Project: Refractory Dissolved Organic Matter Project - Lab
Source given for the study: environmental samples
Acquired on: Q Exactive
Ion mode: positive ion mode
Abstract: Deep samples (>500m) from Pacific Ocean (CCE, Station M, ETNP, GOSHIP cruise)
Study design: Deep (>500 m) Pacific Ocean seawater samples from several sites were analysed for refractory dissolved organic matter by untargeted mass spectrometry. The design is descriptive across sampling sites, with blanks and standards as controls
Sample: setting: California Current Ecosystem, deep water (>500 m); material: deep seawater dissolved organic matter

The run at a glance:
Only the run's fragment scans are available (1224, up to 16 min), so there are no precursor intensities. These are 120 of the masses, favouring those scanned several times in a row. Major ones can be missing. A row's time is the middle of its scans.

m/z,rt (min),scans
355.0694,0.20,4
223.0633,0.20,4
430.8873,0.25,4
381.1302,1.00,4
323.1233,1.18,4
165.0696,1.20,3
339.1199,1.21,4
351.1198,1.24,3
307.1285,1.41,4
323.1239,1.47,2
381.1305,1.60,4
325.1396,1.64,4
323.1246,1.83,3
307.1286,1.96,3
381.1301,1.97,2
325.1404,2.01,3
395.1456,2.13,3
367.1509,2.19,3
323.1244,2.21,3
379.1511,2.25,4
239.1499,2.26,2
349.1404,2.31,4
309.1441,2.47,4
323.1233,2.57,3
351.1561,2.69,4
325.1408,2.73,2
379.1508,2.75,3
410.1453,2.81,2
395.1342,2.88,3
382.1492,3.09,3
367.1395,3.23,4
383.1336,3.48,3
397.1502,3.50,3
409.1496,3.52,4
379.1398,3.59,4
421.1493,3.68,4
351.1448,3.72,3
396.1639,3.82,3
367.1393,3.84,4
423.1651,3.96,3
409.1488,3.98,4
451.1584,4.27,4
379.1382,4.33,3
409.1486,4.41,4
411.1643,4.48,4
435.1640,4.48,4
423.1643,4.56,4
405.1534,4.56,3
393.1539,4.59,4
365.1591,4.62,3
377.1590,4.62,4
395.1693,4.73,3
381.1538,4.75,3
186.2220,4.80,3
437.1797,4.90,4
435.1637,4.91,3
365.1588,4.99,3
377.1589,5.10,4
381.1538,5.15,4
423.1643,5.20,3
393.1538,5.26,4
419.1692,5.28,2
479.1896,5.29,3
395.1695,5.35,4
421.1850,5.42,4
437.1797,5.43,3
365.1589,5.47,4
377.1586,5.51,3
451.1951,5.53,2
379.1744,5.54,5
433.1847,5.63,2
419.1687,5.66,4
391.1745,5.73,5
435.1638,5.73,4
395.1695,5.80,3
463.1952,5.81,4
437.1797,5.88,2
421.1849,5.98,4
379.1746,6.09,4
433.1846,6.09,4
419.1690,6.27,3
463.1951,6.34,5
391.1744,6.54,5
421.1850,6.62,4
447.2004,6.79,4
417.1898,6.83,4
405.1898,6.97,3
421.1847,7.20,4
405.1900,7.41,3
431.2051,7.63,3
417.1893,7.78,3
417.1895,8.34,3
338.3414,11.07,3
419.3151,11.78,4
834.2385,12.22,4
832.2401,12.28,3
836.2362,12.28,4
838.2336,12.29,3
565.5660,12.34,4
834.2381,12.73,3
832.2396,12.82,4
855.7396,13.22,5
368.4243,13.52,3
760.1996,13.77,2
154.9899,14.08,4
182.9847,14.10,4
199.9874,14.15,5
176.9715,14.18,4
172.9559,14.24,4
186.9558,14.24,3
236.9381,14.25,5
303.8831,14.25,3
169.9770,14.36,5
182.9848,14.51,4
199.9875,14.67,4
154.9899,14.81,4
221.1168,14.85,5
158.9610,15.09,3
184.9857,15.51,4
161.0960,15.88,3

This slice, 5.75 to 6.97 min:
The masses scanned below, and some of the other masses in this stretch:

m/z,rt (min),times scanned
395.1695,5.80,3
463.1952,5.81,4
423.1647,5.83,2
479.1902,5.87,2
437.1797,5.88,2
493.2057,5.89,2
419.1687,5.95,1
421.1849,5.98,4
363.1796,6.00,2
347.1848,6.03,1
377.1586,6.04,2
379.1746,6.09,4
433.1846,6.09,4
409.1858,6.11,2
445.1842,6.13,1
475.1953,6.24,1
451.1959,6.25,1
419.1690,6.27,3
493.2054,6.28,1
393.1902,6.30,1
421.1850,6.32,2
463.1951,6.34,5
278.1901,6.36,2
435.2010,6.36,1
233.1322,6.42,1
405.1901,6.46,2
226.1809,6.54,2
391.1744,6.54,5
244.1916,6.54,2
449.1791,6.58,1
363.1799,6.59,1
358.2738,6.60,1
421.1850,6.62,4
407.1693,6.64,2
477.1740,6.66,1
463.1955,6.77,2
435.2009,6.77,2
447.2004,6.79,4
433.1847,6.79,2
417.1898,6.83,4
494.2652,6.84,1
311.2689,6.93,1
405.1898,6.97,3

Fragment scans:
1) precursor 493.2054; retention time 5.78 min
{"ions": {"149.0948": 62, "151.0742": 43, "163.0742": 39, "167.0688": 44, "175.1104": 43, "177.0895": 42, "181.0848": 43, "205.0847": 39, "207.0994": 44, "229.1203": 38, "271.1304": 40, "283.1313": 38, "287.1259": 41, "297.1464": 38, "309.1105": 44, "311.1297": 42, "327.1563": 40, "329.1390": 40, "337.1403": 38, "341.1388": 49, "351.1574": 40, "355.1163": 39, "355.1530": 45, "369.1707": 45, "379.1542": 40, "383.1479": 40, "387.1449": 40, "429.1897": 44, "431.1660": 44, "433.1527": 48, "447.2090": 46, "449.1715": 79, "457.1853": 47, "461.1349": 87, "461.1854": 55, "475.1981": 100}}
Best ion formula, uncertain: C25H33O10+. A better scan would help confirm this.

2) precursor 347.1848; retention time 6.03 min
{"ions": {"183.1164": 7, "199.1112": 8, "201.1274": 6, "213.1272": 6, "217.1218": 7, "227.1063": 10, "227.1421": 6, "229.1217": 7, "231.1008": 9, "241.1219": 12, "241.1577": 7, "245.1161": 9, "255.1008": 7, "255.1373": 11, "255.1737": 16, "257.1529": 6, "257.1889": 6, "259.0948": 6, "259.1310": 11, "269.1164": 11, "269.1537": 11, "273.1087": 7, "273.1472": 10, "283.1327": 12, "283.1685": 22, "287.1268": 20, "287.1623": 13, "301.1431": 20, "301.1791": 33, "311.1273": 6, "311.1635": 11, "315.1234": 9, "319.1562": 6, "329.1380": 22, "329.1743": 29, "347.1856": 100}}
C20H27O5+; most likely C20H26O5 as [M+H]+. No structure assigned.
Annotated peaks: 183.1164 C14H15+; 199.1112 C14H15O+; 201.1274 C14H17O+; 213.1272 C15H17O+; 217.1218 C14H17O2+; 227.1063 C15H15O2+; 227.1421 C16H19O+; 229.1217 C15H17O2+; 231.1008 C14H15O3+; 241.1219 C16H17O2+; 241.1577 C17H21O+; 245.1161 C15H17O3+; 255.1373 C17H19O2+ (C3H8O3 lost); 255.1737 C18H23O+ (C2H4O4 lost); 257.1529 C17H21O2+ (C3H6O3 lost); 257.1889 C18H25O+ (C2H2O4 lost); 259.0948 C15H15O4+ (C5H12O lost); 259.1310 C16H19O3+ (C4H8O2 lost); 269.1164 C17H17O3+; 273.1472 C17H21O3+ (C3H6O2 lost); 283.1327 C18H19O3+; 283.1685 C19H23O2+ (CH2O2 + H2O lost); 287.1268 C17H19O4+ (C3H8O lost); 287.1623 C18H23O3+ (C2H4O2 lost); 301.1431 C18H21O4+ (C2H6O lost); 301.1791 C19H25O3+ (CH2O2 lost); 311.1635 C20H23O3+ (2 H2O lost); 329.1743 C20H25O4+ (H2O lost); 347.1856 C20H27O5+ precursor

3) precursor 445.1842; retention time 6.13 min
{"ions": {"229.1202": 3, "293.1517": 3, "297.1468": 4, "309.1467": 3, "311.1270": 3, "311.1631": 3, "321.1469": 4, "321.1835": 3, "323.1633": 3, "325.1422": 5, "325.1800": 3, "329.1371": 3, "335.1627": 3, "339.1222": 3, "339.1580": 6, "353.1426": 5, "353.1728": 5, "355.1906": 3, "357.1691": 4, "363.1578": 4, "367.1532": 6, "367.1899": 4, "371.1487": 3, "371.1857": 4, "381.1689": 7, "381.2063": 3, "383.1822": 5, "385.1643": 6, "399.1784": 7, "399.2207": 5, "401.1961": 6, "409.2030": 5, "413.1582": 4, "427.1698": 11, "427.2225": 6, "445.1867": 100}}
Precursor loses CH2O2 to 399.1784.

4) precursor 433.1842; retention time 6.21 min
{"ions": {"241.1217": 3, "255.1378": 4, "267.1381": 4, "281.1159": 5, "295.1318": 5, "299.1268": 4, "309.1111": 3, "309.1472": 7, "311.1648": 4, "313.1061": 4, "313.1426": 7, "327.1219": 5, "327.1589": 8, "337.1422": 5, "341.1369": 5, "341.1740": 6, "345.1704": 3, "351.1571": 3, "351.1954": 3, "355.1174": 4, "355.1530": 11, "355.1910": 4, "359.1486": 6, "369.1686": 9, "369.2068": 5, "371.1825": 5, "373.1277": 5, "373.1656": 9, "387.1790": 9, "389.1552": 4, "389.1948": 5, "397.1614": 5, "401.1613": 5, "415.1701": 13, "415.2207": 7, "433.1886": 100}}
Precursor loses 2 H2O to 397.1614.

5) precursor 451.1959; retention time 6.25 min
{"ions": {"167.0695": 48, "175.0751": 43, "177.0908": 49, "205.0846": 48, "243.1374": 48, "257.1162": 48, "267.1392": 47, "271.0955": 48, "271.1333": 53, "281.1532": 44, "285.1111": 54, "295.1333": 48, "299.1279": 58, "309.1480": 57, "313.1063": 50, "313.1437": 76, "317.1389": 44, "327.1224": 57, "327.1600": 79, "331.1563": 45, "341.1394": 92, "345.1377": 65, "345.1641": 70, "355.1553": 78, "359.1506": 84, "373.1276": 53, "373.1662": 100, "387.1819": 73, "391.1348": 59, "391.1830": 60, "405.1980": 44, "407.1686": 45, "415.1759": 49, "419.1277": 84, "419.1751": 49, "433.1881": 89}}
Ion formula C23H31O9+; adduct and structure open. A better scan would help confirm this.

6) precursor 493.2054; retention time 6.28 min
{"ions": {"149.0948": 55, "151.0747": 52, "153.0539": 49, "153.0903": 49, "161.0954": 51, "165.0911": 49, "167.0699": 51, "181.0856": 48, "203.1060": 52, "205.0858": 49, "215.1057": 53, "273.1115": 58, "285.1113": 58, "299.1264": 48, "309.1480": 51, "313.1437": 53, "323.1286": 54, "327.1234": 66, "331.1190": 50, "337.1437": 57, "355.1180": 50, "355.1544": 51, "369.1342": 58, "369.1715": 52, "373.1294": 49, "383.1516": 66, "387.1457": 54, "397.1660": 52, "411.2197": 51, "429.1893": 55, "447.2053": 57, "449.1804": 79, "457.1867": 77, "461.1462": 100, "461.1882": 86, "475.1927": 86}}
Ion formula C25H33O10+; adduct and structure open. A better scan would help confirm this.
Annotated peaks: 149.0948 C10H13O+; 151.0747 C9H11O2+; 153.0539 C8H9O3+; 153.0903 C9H13O2+; 161.0954 C11H13O+; 165.0911 C10H13O2+; 167.0699 C9H11O3+; 181.0856 C10H13O3+; 203.1060 C13H15O2+; 205.0858 C12H13O3+; 215.1057 C14H15O2+; 273.1115 C16H17O4+; 285.1113 C17H17O4+; 299.1264 C18H19O4+; 309.1480 C20H21O3+; 429.1893 C24H29O7+ (CH2O2 + H2O lost); 449.1804 C23H29O9+ (C2H4O lost); 475.1927 C25H31O9+ (H2O lost)

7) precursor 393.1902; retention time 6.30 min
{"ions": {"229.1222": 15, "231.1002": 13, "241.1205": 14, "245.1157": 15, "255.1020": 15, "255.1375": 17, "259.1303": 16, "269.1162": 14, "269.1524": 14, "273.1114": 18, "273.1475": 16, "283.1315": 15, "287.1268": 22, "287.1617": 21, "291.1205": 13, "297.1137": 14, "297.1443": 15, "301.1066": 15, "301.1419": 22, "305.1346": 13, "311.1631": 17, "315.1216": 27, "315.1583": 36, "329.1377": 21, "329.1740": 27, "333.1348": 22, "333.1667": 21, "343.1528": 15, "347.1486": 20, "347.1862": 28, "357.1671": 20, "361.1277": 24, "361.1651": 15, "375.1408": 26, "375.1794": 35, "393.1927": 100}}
C21H29O7+; most likely C21H28O7 as [M+H]+. No structure assigned.
Annotated peaks: 229.1222 C15H17O2+; 231.1002 C14H15O3+; 241.1205 C16H17O2+; 245.1157 C15H17O3+; 255.1375 C17H19O2+; 269.1524 C18H21O2+; 273.1114 C16H17O4+; 273.1475 C17H21O3+; 283.1315 C18H19O3+; 287.1268 C17H19O4+; 291.1205 C16H19O5+; 301.1419 C18H21O4+ (C3H8O3 lost); 311.1631 C20H23O3+; 315.1216 C18H19O5+; 315.1583 C19H23O4+ (C2H6O3 lost); 329.1377 C19H21O5+; 329.1740 C20H25O4+ (CH2O2 + H2O lost); 343.1528 C20H23O5+; 347.1486 C19H23O6+ (C2H6O lost); 357.1671 C21H25O5+ (2 H2O lost); 375.1794 C21H27O6+ (H2O lost); 393.1927 C21H29O7+ precursor

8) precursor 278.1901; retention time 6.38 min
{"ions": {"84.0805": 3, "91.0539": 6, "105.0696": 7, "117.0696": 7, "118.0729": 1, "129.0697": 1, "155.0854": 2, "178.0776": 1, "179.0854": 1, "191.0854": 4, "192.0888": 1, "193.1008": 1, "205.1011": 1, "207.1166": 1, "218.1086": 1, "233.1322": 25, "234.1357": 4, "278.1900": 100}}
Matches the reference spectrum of Amitriptyline. Formula C20H23N, ion [M+H]+, structure CN(C)CCC=C1c2ccccc2CCc2ccccc21. A positional isomer or stereoisomer could give the same spectrum. Compound class: Benzenoids / Dibenzocycloheptenes.
Annotated peaks: 84.0805 C5H10N+; 91.0539 C7H7+ benzyl/tropylium; 105.0696 C8H9+; 117.0696 C9H9+; 155.0854 C12H11+; 179.0854 C14H11+ (C6H13N lost); 191.0854 C15H11+ (C5H13N lost); 205.1011 C16H13+ (piece *C=C1c2ccccc2CCc2ccccc21); 233.1322 C18H17+ (C2H7N lost); 278.1900 C20H24N+ precursor

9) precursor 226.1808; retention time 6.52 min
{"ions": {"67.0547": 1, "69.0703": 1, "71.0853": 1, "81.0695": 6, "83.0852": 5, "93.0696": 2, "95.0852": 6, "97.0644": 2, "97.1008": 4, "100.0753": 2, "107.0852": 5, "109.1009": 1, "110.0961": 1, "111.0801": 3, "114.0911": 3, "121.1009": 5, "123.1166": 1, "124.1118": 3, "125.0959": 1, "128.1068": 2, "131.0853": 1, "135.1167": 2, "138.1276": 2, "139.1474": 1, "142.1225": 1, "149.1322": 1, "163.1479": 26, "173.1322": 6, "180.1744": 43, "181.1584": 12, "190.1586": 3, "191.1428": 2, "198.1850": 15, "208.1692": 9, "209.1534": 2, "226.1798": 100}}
Ion formula C13H24NO2+; adduct and structure open.
Annotated peaks: 81.0695 C6H9+; 83.0852 C6H11+; 95.0852 C7H11+; 97.0644 C6H9O+; 97.1008 C7H13+; 100.0753 C5H10NO+; 107.0852 C8H11+; 111.0801 C7H11O+; 114.0911 C6H12NO+; 121.1009 C9H13+; 124.1118 C8H14N+; 128.1068 C7H14NO+ (C6H10O lost); 138.1276 C9H16N+ (C4H8O2 lost); 163.1479 C12H19+ (CH5NO2 lost); 173.1322 C13H17+ (2 H2O + NH3 lost); 180.1744 C12H22N+ (CH2O2 lost); 181.1584 C12H21O+ (CH3NO lost); 190.1586 C13H20N+ (2 H2O lost); 191.1428 C13H19O+ (H2O + NH3 lost); 198.1850 C12H24NO+ (CO lost); 208.1692 C13H22NO+ (H2O lost); 209.1534 C13H21O2+ (NH3 lost); 226.1798 C13H24NO2+ precursor

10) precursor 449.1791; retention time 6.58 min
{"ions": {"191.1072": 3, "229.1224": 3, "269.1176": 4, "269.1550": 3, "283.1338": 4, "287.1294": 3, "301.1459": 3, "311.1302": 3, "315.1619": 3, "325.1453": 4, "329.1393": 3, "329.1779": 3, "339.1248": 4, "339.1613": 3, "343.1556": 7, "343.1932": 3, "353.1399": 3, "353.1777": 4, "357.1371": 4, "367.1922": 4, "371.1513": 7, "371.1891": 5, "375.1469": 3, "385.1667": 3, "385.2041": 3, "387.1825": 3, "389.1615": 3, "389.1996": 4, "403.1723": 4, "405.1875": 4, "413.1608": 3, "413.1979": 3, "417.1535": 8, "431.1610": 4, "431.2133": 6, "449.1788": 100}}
Best ion formula, uncertain: C23H29O9+. A better scan would help confirm this.

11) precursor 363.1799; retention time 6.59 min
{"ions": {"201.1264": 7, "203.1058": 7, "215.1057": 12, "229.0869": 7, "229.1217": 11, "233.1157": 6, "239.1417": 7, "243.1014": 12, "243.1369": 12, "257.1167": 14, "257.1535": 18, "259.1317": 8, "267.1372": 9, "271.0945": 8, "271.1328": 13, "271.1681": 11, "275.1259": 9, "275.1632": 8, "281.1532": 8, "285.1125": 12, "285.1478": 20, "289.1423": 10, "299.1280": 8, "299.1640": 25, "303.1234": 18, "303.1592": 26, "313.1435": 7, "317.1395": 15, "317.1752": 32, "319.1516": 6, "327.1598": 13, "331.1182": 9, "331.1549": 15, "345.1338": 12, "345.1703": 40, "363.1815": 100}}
Precursor loses C2H4O2 to 303.1592, CH2O2 + H2O to 299.1640, C6H10O5 to 201.1264.

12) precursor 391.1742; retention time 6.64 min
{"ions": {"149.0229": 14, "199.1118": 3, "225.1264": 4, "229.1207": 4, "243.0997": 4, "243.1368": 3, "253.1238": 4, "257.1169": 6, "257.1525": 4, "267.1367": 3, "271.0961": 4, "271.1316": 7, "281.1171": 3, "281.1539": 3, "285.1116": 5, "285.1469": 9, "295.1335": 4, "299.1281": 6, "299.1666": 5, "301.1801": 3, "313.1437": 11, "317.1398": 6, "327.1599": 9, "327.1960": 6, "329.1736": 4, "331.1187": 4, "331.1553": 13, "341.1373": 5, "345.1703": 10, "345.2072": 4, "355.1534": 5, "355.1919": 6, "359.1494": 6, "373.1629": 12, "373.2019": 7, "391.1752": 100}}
C21H27O7+; most likely C21H26O7 as [M+H]+. No structure assigned.

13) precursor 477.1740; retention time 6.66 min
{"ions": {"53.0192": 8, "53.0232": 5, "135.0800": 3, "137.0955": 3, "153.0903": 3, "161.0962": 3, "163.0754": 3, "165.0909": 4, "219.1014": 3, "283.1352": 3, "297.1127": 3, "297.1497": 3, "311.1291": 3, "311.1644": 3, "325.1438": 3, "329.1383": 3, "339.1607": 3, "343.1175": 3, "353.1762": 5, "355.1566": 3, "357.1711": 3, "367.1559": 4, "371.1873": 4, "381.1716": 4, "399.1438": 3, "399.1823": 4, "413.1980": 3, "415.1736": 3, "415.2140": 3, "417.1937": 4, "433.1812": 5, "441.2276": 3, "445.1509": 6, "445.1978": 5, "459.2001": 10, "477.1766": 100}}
By mass alone: 165.0909 C10H13O2+, 137.0955 C9H13O+, 135.0800 C9H11O+.

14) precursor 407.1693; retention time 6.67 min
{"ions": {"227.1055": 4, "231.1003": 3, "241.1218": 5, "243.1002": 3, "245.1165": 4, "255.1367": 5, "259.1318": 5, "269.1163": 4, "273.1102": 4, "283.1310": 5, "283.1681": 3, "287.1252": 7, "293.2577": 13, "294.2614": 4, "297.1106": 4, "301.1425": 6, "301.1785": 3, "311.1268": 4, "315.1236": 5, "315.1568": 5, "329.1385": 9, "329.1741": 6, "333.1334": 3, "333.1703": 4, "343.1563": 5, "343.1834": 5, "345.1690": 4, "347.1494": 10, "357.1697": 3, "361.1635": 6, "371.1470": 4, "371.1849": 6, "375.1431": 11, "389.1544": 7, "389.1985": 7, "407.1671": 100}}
Ion formula C21H27O8+; adduct and structure open.
Structure candidates for C21H26O8 [M+H]+, most likely first: Ailantinol A, COC(=O)C(C)C1CC(=O)OC2CC3C(C)=CC(=O)C(O)C3(C)C3C(=O)OCC213: 0.15; none of these: 0.85
Annotated peaks: 227.1055 C15H15O2+; 231.1003 C14H15O3+; 241.1218 C16H17O2+; 243.1002 C15H15O3+; 245.1165 C15H17O3+; 255.1367 C17H19O2+; 259.1318 C16H19O3+; 269.1163 C17H17O3+; 273.1102 C16H17O4+; 283.1310 C18H19O3+; 283.1681 C19H23O2+; 297.1106 C18H17O4+; 301.1425 C18H21O4+; 301.1785 C19H25O3+; 311.1268 C19H19O4+; 315.1568 C19H23O4+ (C2H4O4 lost); 329.1741 C20H25O4+ (CH2O4 lost); 345.1690 C20H25O5+ (CH2O3 lost); 361.1635 C20H25O6+ (CH2O2 lost); 371.1470 C21H23O6+ (2 H2O lost); 375.1431 C20H23O7+ (CH4O lost); 407.1671 C21H27O8+ precursor

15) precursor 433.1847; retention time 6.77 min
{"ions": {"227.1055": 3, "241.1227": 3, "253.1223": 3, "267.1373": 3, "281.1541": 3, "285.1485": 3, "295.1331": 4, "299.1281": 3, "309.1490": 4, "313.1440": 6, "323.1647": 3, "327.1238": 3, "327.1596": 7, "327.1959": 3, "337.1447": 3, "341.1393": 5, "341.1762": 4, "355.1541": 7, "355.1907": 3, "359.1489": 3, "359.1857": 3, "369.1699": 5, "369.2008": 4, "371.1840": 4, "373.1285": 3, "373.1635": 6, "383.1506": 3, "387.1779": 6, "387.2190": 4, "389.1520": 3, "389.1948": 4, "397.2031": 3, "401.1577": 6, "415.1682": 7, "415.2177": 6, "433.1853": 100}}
Best ion formula, uncertain: C23H29O8+. A better scan would help confirm this.

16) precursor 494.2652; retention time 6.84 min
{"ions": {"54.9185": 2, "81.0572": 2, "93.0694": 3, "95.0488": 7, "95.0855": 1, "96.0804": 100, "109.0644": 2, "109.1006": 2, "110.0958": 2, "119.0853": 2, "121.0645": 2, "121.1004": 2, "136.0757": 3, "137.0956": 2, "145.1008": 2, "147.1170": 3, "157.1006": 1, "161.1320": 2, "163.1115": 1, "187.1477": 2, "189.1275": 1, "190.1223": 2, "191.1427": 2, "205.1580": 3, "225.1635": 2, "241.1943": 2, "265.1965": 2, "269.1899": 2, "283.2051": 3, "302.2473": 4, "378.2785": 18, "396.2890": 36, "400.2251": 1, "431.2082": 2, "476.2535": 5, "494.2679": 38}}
By mass alone: 96.0804 C6H10N+, 95.0488 C6H7O+.

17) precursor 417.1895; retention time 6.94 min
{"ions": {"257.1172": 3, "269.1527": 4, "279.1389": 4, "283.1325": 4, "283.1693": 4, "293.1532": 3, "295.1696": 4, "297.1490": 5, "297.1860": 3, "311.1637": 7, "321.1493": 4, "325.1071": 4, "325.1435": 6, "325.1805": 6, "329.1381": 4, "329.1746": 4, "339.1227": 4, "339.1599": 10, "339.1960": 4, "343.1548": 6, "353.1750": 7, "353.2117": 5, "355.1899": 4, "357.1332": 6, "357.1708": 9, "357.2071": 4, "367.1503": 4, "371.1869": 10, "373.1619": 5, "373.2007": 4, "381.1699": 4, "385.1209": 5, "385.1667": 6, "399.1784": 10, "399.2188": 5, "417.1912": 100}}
Best ion formula, uncertain: C23H29O7+. A better scan would help confirm this.

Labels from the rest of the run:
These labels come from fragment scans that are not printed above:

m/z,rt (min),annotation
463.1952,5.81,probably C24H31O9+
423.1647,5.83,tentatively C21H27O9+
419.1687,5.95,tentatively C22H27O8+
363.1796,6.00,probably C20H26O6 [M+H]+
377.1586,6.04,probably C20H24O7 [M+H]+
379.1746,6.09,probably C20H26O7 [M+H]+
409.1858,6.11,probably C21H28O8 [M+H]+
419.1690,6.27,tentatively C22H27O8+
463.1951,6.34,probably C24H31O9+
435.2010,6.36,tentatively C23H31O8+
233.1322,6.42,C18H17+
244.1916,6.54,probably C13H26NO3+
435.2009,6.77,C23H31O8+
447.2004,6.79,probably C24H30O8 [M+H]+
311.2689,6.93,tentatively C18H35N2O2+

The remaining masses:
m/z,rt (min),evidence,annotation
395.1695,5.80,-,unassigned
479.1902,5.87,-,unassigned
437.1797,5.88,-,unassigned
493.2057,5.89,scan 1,tentatively C25H33O10+
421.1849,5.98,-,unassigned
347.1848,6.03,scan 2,probably C20H26O5 [M+H]+
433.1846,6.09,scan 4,unassigned
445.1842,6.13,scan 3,unassigned
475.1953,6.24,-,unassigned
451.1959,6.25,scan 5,probably C23H31O9+
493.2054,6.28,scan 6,probably C25H33O10+
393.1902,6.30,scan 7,probably C21H28O7 [M+H]+
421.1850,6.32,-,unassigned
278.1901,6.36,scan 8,"putatively Amitriptyline, C20H23N [M+H]+"
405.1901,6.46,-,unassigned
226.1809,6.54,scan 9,C13H24NO2+
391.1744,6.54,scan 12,probably C21H26O7 [M+H]+
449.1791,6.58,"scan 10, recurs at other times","tentatively C23H29O9+ (perhaps background, or a peak's tail)"
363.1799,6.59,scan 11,unassigned
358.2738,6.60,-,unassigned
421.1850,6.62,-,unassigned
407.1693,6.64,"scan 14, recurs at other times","C21H27O8+ (perhaps background, or a peak's tail)"
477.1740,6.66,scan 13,unassigned
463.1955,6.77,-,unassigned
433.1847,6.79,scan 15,tentatively C23H29O8+
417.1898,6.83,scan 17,tentatively C23H29O7+
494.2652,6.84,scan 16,unassigned
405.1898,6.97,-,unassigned